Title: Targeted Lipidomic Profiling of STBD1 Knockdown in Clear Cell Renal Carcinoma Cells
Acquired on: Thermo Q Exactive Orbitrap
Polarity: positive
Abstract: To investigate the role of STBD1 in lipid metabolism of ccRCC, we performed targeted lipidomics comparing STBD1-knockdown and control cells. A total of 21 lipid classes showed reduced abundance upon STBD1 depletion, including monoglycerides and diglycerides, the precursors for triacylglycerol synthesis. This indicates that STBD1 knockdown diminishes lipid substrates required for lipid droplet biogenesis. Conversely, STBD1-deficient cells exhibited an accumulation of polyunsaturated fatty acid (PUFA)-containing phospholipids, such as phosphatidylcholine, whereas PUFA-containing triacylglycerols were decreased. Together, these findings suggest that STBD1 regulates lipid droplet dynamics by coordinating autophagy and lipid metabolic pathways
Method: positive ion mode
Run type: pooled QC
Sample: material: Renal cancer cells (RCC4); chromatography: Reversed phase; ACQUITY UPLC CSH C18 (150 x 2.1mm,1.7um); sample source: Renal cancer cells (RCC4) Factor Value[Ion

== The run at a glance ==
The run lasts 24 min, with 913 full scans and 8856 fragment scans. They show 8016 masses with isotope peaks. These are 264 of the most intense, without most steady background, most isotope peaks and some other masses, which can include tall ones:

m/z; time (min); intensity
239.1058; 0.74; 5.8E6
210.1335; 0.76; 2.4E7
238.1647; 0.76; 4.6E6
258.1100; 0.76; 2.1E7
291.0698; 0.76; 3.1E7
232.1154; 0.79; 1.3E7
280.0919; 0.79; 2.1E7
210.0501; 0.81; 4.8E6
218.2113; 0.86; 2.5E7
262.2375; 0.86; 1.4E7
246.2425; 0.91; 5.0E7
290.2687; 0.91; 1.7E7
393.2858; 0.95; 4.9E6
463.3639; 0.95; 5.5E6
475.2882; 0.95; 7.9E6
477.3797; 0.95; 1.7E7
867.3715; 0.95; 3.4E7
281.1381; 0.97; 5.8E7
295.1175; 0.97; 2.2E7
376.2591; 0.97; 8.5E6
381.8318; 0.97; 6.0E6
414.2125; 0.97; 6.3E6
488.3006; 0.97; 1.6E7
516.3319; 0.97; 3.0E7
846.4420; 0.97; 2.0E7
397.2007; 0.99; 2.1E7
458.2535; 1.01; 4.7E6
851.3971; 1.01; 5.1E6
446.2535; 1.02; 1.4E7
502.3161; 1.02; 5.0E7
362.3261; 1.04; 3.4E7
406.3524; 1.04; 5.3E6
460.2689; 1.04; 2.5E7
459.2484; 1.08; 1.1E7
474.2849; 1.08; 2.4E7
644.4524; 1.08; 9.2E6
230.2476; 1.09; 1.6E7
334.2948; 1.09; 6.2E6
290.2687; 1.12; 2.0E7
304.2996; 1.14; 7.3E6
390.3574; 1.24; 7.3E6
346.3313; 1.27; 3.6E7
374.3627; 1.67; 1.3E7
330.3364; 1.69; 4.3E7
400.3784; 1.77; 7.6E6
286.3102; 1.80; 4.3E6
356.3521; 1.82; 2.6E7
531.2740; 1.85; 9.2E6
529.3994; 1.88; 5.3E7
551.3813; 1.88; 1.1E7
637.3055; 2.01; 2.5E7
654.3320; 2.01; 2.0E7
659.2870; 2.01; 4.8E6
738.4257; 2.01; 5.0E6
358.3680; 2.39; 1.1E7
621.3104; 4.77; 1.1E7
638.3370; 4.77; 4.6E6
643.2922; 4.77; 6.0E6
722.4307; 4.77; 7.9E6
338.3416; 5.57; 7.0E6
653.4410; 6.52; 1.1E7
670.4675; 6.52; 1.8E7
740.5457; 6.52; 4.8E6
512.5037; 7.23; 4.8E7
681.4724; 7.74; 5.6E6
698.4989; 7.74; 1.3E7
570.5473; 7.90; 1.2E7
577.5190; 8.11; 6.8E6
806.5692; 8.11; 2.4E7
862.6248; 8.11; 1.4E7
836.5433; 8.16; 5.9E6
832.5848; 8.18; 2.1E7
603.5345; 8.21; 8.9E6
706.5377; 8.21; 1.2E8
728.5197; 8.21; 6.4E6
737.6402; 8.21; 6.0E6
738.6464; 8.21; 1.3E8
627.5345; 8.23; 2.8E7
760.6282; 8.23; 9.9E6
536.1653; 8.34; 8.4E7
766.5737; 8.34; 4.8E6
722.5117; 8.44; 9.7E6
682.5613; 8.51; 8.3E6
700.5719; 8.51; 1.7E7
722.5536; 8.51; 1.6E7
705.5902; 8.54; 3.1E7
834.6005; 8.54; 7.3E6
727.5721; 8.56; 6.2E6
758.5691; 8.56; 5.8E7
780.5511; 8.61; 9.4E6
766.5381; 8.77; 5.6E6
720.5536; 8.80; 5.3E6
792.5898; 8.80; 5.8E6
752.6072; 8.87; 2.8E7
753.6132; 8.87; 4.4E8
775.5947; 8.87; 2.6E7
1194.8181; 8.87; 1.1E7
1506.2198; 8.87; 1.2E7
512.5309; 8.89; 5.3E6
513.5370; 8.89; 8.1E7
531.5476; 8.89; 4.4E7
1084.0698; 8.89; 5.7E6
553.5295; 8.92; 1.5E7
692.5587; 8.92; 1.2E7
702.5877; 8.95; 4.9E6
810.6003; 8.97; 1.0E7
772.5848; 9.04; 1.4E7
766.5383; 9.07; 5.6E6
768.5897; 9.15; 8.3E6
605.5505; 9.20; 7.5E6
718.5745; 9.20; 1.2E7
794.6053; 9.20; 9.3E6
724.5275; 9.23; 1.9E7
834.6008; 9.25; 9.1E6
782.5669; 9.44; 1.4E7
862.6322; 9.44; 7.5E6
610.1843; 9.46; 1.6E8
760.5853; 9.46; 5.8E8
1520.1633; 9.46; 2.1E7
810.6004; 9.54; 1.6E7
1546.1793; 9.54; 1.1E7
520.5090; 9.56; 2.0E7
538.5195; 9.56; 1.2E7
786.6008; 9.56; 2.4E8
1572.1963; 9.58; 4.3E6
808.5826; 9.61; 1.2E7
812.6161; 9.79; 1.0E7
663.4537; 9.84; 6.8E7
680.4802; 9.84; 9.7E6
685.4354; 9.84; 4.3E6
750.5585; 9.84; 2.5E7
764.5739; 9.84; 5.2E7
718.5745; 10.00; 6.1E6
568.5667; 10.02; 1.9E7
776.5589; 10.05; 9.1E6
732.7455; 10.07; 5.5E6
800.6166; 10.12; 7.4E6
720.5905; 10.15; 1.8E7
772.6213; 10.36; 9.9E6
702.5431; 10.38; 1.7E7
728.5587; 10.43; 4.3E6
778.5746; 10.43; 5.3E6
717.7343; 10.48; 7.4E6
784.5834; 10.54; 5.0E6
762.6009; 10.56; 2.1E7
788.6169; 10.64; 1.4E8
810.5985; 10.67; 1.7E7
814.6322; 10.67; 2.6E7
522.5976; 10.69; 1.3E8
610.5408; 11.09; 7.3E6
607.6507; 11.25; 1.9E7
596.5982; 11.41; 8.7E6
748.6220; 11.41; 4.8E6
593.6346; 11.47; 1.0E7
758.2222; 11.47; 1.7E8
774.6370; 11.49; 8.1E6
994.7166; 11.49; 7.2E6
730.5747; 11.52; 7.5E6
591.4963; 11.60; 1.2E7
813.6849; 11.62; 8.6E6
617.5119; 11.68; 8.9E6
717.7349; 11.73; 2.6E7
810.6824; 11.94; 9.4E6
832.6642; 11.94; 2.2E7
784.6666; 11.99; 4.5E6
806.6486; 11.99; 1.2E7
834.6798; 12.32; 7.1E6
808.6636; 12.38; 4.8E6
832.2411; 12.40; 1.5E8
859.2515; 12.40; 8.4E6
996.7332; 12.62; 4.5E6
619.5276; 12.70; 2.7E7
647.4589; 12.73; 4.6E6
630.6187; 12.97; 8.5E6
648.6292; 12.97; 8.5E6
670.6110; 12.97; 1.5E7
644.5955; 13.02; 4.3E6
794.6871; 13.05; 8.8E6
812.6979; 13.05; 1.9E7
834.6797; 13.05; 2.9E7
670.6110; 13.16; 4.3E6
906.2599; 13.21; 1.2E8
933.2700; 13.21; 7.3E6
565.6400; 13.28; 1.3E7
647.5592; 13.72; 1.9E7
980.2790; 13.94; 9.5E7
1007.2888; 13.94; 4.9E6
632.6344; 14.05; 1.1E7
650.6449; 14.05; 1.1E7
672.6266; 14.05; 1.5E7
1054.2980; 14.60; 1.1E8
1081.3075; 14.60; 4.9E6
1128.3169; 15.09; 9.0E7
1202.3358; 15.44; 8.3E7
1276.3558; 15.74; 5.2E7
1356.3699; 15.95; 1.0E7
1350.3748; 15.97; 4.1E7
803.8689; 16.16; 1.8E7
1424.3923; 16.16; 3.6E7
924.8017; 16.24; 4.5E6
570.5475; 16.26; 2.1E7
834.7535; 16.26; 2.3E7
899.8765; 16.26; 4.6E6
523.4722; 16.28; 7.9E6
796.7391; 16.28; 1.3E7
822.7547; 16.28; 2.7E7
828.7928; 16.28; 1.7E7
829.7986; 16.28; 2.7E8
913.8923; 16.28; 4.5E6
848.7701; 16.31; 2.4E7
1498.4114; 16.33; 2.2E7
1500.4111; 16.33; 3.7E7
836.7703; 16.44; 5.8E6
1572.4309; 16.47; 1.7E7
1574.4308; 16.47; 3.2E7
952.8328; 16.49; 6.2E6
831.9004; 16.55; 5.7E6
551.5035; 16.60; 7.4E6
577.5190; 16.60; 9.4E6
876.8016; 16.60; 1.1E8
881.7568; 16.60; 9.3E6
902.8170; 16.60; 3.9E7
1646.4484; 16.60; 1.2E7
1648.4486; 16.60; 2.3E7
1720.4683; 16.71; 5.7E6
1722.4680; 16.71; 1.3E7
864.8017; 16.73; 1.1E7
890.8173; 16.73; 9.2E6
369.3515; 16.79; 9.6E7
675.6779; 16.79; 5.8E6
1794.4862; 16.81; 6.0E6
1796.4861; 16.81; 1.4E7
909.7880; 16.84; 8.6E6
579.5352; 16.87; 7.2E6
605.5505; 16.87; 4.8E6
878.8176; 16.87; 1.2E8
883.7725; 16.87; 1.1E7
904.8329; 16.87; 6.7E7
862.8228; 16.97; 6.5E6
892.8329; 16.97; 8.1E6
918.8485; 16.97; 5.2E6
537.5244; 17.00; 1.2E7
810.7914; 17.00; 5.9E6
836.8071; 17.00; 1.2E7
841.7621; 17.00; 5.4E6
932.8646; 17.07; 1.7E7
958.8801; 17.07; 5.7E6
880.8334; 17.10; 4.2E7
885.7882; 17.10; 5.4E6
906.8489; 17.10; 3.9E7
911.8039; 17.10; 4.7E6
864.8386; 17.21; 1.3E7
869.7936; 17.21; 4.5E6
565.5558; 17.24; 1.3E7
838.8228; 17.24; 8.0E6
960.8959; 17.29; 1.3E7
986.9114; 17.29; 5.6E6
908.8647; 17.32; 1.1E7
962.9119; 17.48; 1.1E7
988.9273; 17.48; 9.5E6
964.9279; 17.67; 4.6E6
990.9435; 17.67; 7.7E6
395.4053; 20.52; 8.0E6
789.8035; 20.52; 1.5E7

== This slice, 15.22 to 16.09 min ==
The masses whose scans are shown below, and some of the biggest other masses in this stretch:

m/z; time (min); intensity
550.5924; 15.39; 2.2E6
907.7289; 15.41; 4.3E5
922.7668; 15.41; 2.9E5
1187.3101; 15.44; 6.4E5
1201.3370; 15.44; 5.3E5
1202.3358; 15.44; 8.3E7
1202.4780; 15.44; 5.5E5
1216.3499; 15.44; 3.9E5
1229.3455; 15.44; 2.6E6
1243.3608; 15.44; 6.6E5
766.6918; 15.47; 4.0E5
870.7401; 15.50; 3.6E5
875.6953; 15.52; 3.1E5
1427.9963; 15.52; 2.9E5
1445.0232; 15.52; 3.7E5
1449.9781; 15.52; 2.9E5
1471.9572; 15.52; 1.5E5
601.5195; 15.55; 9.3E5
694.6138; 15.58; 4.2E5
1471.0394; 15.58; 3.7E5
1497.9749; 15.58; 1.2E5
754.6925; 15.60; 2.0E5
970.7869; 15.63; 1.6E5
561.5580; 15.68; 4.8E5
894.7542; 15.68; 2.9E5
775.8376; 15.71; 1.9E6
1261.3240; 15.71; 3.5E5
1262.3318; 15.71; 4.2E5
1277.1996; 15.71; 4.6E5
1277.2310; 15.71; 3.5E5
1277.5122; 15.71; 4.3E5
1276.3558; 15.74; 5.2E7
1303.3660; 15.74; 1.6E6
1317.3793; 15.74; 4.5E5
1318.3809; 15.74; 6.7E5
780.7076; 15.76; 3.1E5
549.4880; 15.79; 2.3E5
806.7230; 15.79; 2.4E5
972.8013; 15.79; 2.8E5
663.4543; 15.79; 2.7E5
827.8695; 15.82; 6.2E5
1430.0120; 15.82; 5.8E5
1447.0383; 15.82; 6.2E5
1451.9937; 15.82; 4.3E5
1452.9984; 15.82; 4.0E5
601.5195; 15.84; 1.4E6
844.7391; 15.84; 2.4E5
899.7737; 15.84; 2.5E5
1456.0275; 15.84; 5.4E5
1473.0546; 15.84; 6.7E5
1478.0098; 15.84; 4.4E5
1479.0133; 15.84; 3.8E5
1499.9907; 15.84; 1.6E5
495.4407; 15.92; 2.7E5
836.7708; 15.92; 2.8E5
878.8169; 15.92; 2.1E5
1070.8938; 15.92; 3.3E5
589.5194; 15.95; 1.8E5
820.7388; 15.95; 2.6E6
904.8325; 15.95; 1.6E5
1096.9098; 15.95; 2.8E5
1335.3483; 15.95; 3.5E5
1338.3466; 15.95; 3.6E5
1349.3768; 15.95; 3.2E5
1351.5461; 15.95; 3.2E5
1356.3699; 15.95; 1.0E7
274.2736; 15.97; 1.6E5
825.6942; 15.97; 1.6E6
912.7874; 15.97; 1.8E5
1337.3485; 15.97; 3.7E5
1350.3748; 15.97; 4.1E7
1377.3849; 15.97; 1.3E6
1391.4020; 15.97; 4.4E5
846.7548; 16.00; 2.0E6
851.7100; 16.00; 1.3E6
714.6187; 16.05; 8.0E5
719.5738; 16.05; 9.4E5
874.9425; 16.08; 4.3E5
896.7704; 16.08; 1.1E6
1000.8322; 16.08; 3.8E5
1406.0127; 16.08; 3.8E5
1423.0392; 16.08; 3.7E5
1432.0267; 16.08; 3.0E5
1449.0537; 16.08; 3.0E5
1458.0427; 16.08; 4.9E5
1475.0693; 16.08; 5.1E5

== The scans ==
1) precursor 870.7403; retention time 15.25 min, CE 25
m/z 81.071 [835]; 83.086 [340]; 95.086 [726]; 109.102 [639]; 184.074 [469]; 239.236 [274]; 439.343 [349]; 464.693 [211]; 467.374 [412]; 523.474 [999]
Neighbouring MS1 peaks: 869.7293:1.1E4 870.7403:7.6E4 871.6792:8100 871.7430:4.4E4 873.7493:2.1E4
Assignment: Low-mass fragments fit 109.102 C8H13+, 95.086 C7H11+, 83.086 C6H11+, 81.071 C6H9+.

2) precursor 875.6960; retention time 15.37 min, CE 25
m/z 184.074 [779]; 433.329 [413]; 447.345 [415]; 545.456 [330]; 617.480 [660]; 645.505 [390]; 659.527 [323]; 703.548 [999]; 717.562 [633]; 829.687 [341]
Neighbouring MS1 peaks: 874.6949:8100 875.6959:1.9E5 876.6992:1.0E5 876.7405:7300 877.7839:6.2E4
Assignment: Not annotated.

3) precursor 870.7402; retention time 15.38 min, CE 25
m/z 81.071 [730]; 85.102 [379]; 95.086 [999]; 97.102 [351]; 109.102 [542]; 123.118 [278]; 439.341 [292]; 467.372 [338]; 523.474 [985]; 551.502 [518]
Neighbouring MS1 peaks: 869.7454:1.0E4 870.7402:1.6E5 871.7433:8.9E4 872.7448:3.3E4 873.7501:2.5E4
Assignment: Low-mass fragments fit 123.118 C9H15+, 109.102 C8H13+, 97.102 C7H13+, 95.086 C7H11+, 85.102 C6H13+, 81.071 C6H9+.

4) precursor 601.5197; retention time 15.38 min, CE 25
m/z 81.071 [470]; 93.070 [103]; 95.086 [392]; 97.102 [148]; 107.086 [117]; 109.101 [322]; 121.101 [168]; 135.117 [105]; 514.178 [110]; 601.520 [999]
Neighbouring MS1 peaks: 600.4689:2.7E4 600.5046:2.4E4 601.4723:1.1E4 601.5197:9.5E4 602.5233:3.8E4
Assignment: Likely formula C39H70O5 ([M+H-H2O]+, ion C39H69O4+). Confidence 0.87.
Peak assignments: m/z 81.071 C6H9+; m/z 93.070 C7H9+; m/z 95.086 C7H11+; m/z 97.102 C7H13+; m/z 107.086 C8H11+; m/z 109.101 C8H13+; m/z 121.101 C9H13+; m/z 135.117 C10H15+; m/z 601.520 C39H69O4+ (precursor)

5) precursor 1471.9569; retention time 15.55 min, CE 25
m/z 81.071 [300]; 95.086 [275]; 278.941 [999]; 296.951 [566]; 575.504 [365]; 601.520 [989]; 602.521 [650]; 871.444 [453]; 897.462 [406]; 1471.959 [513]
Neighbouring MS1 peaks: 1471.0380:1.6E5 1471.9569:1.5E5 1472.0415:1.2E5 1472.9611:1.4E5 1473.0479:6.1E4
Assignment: Low-mass fragments fit 95.086 C7H11+, 81.071 C6H9+.

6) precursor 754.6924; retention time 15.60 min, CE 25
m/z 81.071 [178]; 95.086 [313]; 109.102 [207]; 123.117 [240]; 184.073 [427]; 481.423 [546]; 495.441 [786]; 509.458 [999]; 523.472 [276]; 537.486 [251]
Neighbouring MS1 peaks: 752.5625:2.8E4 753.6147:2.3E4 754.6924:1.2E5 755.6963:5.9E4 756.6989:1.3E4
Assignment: [M+NH4]+ of TG 43:0, C46H88O6 (rule-based lipid annotation). Sum composition; the individual chains are not resolved.
Peak assignments: m/z 81.071 C6H9+; m/z 95.086 C7H11+; m/z 109.102 C8H13+; m/z 123.117 C9H15+; m/z 509.458 C32H61O4+

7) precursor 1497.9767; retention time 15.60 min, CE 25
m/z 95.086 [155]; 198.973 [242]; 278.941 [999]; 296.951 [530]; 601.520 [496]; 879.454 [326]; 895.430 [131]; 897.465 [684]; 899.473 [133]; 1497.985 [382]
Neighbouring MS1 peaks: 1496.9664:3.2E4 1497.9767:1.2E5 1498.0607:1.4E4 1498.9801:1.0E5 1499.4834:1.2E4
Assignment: Low-mass fragments fit 95.086 C7H11+.

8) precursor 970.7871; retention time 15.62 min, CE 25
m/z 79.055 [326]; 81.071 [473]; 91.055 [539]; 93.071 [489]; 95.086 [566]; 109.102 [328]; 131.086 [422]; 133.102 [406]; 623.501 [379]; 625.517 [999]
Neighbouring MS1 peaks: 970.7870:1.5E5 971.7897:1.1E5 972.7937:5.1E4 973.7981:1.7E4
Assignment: The ion is best explained as C63H104NO6+.
Peak assignments: m/z 79.055 C6H7+; m/z 81.071 C6H9+; m/z 91.055 C7H7+; m/z 93.071 C7H9+; m/z 95.086 C7H11+; m/z 109.102 C8H13+; m/z 131.086 C10H11+; m/z 133.102 C10H13+

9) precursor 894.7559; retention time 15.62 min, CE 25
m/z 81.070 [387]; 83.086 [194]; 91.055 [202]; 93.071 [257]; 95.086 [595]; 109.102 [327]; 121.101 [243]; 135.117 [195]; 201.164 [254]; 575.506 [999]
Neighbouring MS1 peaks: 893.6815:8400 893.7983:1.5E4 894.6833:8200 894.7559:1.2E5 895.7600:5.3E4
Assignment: Ion formula probably C57H100NO6+.
Peak assignments: m/z 81.070 C6H9+; m/z 83.086 C6H11+; m/z 91.055 C7H7+; m/z 93.071 C7H9+; m/z 95.086 C7H11+; m/z 109.102 C8H13+; m/z 121.101 C9H13+; m/z 135.117 C10H15+; m/z 201.164 C15H21+; m/z 575.506 C37H67O4+

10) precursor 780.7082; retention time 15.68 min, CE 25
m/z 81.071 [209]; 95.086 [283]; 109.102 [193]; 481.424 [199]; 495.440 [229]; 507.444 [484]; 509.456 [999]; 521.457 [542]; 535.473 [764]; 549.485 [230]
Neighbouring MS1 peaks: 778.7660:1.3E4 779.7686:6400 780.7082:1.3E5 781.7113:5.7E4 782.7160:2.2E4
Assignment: [M+NH4]+ of TG 45:1, C48H90O6 (rule-based lipid annotation).
Peak assignments: m/z 81.071 C6H9+; m/z 95.086 C7H11+; m/z 109.102 C8H13+; m/z 507.444 C32H59O4+; m/z 535.473 C34H63O4+

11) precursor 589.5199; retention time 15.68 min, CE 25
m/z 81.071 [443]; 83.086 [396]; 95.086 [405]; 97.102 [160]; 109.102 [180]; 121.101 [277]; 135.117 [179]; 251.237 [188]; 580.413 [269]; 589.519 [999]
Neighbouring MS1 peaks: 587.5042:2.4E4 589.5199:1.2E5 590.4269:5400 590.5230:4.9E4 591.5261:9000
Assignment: Ion formula probably C38H69O4+.
Peak assignments: m/z 81.071 C6H9+; m/z 83.086 C6H11+; m/z 95.086 C7H11+; m/z 97.102 C7H13+; m/z 109.102 C8H13+; m/z 121.101 C9H13+; m/z 135.117 C10H15+; m/z 251.237 C17H31O+; m/z 589.519 C38H69O4+ (precursor)

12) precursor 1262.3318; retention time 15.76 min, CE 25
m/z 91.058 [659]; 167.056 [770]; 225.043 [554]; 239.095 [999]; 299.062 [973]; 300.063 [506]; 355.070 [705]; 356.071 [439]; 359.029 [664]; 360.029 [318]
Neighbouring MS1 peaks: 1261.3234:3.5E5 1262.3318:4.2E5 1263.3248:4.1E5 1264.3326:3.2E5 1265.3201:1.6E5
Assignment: Reads as siloxane background ion. Confidence 0.95.

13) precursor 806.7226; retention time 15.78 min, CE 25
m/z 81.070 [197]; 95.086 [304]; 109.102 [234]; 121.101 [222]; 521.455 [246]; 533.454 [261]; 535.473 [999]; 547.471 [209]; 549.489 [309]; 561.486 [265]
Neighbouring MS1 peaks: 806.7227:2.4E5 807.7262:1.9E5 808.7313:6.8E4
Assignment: Likely formula C50H92O6 ([M+NH4]+, ion C50H96NO6+). Confidence 0.97.
Peak assignments: m/z 81.070 C6H9+; m/z 95.086 C7H11+; m/z 109.102 C8H13+; m/z 121.101 C9H13+; m/z 535.473 C34H63O4+; m/z 549.489 C35H65O4+

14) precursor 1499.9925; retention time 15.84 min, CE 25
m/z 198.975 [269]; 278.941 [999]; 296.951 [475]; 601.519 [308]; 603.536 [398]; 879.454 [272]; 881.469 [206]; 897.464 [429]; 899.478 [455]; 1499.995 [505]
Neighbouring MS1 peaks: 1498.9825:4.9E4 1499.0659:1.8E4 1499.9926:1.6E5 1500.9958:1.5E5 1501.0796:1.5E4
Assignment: Unknown.

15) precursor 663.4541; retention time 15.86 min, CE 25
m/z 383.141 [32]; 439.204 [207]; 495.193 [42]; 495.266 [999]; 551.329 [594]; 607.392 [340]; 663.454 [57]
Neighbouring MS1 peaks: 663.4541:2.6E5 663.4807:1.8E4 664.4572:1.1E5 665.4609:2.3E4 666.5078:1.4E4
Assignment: [M+H]+ of C42H63O4P, probably Tris(2,4-di-tert-butylphenyl)phosphate, CC(C)(C)c1ccc(OP(=O)(Oc2ccc(C(C)(C)C)cc2C(C)(C)C)Oc2ccc(C(C)(C)C)cc2C(C)(C)C)c(C(C)(C)C)c1.

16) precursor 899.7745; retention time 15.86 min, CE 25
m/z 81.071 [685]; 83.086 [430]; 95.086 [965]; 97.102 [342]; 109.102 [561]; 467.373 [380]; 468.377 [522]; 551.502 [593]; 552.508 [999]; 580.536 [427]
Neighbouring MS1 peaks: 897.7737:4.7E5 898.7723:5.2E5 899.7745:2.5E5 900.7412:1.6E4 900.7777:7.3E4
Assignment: Low-mass fragments fit 109.102 C8H13+, 97.102 C7H13+, 95.086 C7H11+, 83.086 C6H11+, 81.071 C6H9+.

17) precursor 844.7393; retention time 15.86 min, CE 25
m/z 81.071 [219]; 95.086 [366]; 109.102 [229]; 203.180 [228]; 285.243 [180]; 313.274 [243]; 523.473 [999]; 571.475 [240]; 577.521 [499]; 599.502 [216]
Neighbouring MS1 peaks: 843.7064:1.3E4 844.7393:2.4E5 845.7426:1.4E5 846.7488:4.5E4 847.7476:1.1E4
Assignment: Level 3: TG 50:4 | C53H94O6 | [M+NH4]+. Only the total of carbons and double bonds is known.
Peak assignments: m/z 81.071 C6H9+; m/z 95.086 C7H11+; m/z 109.102 C8H13+; m/z 203.180 C15H23+; m/z 523.473 C33H63O4+; m/z 571.475 C37H63O4+; m/z 577.521 C37H69O4+

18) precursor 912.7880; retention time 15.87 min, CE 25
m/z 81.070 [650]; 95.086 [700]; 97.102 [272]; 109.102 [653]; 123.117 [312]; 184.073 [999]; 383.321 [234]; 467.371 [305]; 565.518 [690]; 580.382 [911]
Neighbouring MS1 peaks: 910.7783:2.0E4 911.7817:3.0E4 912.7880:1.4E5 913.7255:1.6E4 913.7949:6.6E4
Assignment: Low-mass fragments fit 123.117 C9H15+, 109.102 C8H13+, 97.102 C7H13+, 95.086 C7H11+, 81.070 C6H9+.

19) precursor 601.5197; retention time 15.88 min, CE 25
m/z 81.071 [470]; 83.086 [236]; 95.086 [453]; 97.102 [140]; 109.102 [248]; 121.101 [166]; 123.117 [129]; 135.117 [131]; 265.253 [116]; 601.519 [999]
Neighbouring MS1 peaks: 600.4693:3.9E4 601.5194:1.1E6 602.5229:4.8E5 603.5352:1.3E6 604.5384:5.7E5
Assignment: Likely formula C39H70O5 ([M+H-H2O]+, ion C39H69O4+). Confidence 0.95.
Peak assignments: m/z 81.071 C6H9+; m/z 83.086 C6H11+; m/z 95.086 C7H11+; m/z 97.102 C7H13+; m/z 109.102 C8H13+; m/z 121.101 C9H13+; m/z 123.117 C9H15+; m/z 135.117 C10H15+; m/z 601.519 C39H69O4+ (precursor)

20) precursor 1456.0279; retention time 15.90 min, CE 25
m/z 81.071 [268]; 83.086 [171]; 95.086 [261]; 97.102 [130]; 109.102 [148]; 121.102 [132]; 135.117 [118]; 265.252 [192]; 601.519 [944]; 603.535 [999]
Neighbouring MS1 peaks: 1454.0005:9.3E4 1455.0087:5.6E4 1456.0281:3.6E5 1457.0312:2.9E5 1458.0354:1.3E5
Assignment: Ion formula C81H149O17P2+; adduct and structure open. Much of the strong signal is not assigned to this ion.

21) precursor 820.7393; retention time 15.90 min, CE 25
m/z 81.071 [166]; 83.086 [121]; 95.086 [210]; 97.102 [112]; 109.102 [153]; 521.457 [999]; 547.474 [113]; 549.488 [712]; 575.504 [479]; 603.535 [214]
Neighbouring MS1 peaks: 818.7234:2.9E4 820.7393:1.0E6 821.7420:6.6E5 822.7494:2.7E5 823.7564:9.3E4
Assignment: Level 3: TG 48:2 | C51H94O6 | [M+NH4]+.
Peak assignments: m/z 81.071 C6H9+; m/z 83.086 C6H11+; m/z 95.086 C7H11+; m/z 97.102 C7H13+; m/z 109.102 C8H13+; m/z 521.457 C33H61O4+; m/z 547.474 C35H63O4+

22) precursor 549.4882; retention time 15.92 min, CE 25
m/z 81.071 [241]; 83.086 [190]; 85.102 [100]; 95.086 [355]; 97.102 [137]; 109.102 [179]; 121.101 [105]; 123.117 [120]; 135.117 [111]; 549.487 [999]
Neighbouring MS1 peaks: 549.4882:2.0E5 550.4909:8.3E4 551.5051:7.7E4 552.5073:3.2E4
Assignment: Ion formula C35H65O4+; adduct and structure open. Confidence 1.00.
Peak assignments: m/z 81.071 C6H9+; m/z 83.086 C6H11+; m/z 85.102 C6H13+; m/z 95.086 C7H11+; m/z 97.102 C7H13+; m/z 109.102 C8H13+; m/z 121.101 C9H13+; m/z 123.117 C9H15+; m/z 135.117 C10H15+; m/z 549.487 C35H65O4+ (precursor)

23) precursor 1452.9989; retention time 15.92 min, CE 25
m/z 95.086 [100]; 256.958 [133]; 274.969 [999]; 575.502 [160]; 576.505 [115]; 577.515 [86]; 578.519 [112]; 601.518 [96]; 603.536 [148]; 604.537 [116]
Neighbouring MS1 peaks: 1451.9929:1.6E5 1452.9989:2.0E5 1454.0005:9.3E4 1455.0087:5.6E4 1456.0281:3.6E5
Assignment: A weak lead: CL 70:4, C79H146O17P2, [M+Na]+. What was isolated is the M+1 isotope of that ion. Confidence 0.53.

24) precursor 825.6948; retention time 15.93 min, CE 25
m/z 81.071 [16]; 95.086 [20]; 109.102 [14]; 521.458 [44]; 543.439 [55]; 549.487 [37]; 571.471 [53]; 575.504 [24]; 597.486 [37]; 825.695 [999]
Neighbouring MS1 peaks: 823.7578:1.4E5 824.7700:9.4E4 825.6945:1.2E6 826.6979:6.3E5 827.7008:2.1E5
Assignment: Appears at about the same time as scan 21, and together they fit one molecule, C51H94O6, as [M+NH4]+ there and [M+Na]+ here. That would make the ion C51H94NaO6+.
Peak assignments: m/z 81.071 C6H9+; m/z 95.086 C7H11+; m/z 109.102 C8H13+; m/z 543.439 C33H60NaO4+; m/z 549.487 C33H66NaO4+; m/z 571.471 C35H64NaO4+; m/z 597.486 C37H66NaO4+; m/z 825.695 C51H94NaO6+ (precursor)

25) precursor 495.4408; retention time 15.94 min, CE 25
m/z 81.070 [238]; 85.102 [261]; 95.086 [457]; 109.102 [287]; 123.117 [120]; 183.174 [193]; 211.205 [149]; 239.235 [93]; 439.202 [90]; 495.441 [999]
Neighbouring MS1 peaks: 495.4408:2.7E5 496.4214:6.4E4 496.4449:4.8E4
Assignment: Ion formula probably C31H59O4+. Confidence 0.80.
Peak assignments: m/z 81.070 C6H9+; m/z 85.102 C6H13+; m/z 95.086 C7H11+; m/z 109.102 C8H13+; m/z 123.117 C9H15+; m/z 183.174 C12H23O+; m/z 495.441 C31H59O4+ (precursor)

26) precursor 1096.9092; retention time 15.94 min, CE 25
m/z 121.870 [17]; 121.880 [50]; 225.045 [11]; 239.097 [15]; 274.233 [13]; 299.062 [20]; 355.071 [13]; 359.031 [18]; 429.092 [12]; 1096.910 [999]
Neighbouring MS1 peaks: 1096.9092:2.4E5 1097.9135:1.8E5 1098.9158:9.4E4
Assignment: Reads as siloxane background ion. Confidence 0.95.

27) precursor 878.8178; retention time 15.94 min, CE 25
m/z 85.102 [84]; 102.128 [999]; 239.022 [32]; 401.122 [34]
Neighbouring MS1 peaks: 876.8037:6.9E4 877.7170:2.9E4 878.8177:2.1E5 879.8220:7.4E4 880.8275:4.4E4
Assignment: Ion formula probably C55H108NO6+. Confidence 0.72.
Peak assignments: m/z 85.102 C6H13+

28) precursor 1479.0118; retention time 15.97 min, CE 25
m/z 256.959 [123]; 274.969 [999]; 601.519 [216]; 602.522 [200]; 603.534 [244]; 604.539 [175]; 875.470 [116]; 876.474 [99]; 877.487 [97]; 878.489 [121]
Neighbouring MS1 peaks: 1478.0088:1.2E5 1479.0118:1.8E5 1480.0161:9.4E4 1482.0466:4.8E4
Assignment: A weak lead: CL 72:5, C81H148O17P2, [M+Na]+. What was isolated is the M+1 isotope of that ion. Confidence 0.54.

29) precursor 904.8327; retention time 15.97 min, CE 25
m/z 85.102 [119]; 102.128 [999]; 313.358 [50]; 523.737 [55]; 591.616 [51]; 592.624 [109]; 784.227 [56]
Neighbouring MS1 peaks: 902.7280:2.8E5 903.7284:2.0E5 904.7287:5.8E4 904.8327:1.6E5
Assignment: Ion formula probably C57H110NO6+. Confidence 0.87.
Peak assignments: m/z 85.102 C6H13+

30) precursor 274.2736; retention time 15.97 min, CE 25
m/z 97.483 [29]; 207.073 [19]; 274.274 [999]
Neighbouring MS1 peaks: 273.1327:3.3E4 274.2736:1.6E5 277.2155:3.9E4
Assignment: Ion formula C16H36NO2+; adduct and structure open. This scan alone may not settle the call.

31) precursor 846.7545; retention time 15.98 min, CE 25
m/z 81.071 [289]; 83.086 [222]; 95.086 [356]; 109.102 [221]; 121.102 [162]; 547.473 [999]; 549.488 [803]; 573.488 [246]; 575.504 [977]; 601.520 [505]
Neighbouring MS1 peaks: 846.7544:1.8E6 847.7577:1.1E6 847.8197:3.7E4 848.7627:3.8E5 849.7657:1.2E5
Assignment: Lipid: TG 50:3 (C53H96O6, [M+NH4]+).
Peak assignments: m/z 81.071 C6H9+; m/z 83.086 C6H11+; m/z 95.086 C7H11+; m/z 109.102 C8H13+; m/z 121.102 C9H13+; m/z 573.488 C37H65O4+; m/z 601.520 C39H69O4+

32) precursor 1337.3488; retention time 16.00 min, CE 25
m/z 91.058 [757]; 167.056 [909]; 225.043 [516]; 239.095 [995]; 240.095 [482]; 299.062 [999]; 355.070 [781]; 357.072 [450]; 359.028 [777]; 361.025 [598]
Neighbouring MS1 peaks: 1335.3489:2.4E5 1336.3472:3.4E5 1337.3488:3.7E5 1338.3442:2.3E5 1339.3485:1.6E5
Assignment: Reads as siloxane background ion. Confidence 0.95.

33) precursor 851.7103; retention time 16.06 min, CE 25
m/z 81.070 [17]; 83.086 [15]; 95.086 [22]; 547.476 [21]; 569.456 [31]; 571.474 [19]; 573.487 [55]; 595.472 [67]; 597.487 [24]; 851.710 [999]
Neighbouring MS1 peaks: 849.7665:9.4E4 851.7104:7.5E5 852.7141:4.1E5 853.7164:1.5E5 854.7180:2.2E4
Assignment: Appears at about the same time as scan 31, and together they fit one molecule, C53H96O6, as [M+NH4]+ there and [M+Na]+ here. That would make the ion C53H96NaO6+.
Peak assignments: m/z 81.070 C6H9+; m/z 83.086 C6H11+; m/z 95.086 C7H11+; m/z 547.476 C35H63O4+; m/z 569.456 C35H62NaO4+; m/z 573.487 C35H66NaO4+; m/z 595.472 C37H64NaO4+; m/z 597.487 C37H66NaO4+; m/z 851.710 C53H96NaO6+ (precursor)

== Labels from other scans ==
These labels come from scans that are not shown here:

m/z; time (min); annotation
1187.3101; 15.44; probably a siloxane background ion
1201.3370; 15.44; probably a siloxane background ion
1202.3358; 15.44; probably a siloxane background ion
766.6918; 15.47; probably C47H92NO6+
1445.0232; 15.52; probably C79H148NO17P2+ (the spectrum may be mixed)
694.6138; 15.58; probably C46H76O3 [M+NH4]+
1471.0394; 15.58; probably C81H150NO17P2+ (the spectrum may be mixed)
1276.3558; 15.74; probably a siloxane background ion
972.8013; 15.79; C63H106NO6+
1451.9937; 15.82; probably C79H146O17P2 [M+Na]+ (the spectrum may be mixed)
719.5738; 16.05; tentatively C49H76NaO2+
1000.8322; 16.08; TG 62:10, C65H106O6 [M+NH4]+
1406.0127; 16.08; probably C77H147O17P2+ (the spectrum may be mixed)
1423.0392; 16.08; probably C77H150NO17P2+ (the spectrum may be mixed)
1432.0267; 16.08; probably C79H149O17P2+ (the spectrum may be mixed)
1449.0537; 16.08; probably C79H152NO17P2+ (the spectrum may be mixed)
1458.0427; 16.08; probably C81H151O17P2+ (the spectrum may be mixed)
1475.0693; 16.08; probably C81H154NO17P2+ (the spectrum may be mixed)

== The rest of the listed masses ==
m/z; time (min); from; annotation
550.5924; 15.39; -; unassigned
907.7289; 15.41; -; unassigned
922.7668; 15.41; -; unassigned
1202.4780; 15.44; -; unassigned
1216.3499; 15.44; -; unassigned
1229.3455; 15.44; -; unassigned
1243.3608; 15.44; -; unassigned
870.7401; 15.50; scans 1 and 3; unassigned
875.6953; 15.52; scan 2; unassigned
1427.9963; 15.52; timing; probably [M+H]+ of the molecule that gives 1445.0232 (C79H144O17P2)
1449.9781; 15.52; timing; probably [M+Na]+ of the molecule that gives 1445.0232 (C79H144O17P2)
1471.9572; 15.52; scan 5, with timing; probably [M+2Na-H]+ of the molecule that gives 1445.0232 (C79H144O17P2)
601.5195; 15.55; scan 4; probably C39H70O5 [M+H-H2O]+
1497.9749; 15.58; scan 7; unassigned
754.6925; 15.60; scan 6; TG 43:0, C46H88O6 [M+NH4]+
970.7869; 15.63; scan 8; C63H104NO6+
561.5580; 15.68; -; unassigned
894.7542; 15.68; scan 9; tentatively C57H100NO6+
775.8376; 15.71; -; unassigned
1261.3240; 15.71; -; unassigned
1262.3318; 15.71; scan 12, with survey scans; probably an isotope peak of 1261.3240
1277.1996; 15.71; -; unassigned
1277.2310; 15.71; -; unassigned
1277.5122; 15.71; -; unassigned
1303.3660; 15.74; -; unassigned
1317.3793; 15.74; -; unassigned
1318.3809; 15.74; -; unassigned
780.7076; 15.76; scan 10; TG 45:1, C48H90O6 [M+NH4]+
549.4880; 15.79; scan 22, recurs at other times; C35H65O4+ (perhaps background, or a peak's tail)
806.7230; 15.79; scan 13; probably C50H92O6 [M+NH4]+
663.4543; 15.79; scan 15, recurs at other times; likely Tris(2,4-di-tert-butylphenyl)phosphate, C42H63O4P [M+H]+, usually a lab contaminant (perhaps background, or a peak's tail)
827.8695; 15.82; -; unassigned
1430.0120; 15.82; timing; probably [M+H]+ of the molecule that gives 1451.9937 (C79H146O17P2)
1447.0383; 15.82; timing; probably [M+NH4]+ of the molecule that gives 1451.9937 (C79H146O17P2)
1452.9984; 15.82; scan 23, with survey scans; probably an isotope peak of 1451.9937
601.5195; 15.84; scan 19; probably C39H70O5 [M+H-H2O]+
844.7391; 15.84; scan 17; TG 50:4, C53H94O6 [M+NH4]+
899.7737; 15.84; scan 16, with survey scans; probably an isotope peak of 896.7704
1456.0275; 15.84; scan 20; probably C81H149O17P2+ (the spectrum may be mixed), which with 1478.0098, 1473.0546 and 1499.9907 fits [M+H]+ of C81H148O17P2
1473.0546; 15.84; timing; probably [M+NH4]+ of the molecule that gives 1456.0275 (C81H148O17P2)
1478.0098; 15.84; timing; probably [M+Na]+ of the molecule that gives 1456.0275 (C81H148O17P2)
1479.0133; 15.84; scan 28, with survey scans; probably an isotope peak of 1478.0098
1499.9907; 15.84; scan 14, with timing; probably [M+2Na-H]+ of the molecule that gives 1456.0275 (C81H148O17P2)
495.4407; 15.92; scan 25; tentatively C31H59O4+
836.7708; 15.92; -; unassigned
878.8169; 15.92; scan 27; tentatively C55H108NO6+
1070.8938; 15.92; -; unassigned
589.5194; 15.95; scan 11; tentatively C38H69O4+
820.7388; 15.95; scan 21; TG 48:2, C51H94O6 [M+NH4]+
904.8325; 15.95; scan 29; tentatively C57H110NO6+
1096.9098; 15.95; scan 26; probably a siloxane background ion
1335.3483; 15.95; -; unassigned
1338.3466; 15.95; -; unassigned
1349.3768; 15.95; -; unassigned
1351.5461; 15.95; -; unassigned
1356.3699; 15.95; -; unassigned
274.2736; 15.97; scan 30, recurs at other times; probably C16H36NO2+ (perhaps background, or a peak's tail)
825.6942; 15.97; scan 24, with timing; probably [M+Na]+ of the molecule that gives 820.7388 (TG 48:2)
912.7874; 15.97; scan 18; unassigned
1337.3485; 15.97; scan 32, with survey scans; probably an isotope peak of 1335.3483
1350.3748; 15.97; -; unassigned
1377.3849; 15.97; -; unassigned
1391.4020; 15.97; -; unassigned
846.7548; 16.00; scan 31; TG 50:3, C53H96O6 [M+NH4]+
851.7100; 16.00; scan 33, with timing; probably [M+Na]+ of the molecule that gives 846.7548 (TG 50:3)
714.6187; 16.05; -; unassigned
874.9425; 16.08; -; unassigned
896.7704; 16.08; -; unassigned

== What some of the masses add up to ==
- At 15.52 min, 4 masses probably come from one molecule, C79H144O17P2: 1445.0232 [M+NH4]+, 1427.9963 [M+H]+, 1449.9781 [M+Na]+ and 1471.9572 [M+2Na-H]+.
- At 15.82 min, 3 masses probably come from one molecule, C79H146O17P2: 1451.9937 [M+Na]+, 1430.0120 [M+H]+ and 1447.0383 [M+NH4]+.
- At 15.84 min, 4 masses probably come from one molecule, C81H148O17P2: 1456.0275 [M+H]+, 1478.0098 [M+Na]+, 1473.0546 [M+NH4]+ and 1499.9907 [M+2Na-H]+.
- At 15.95 min, 2 masses probably come from one molecule, TG 48:2 (C51H94O6): 820.7388 [M+NH4]+ and 825.6942 [M+Na]+.
- At 16.00 min, 2 masses probably come from one molecule, TG 50:3 (C53H96O6): 846.7548 [M+NH4]+ and 851.7100 [M+Na]+.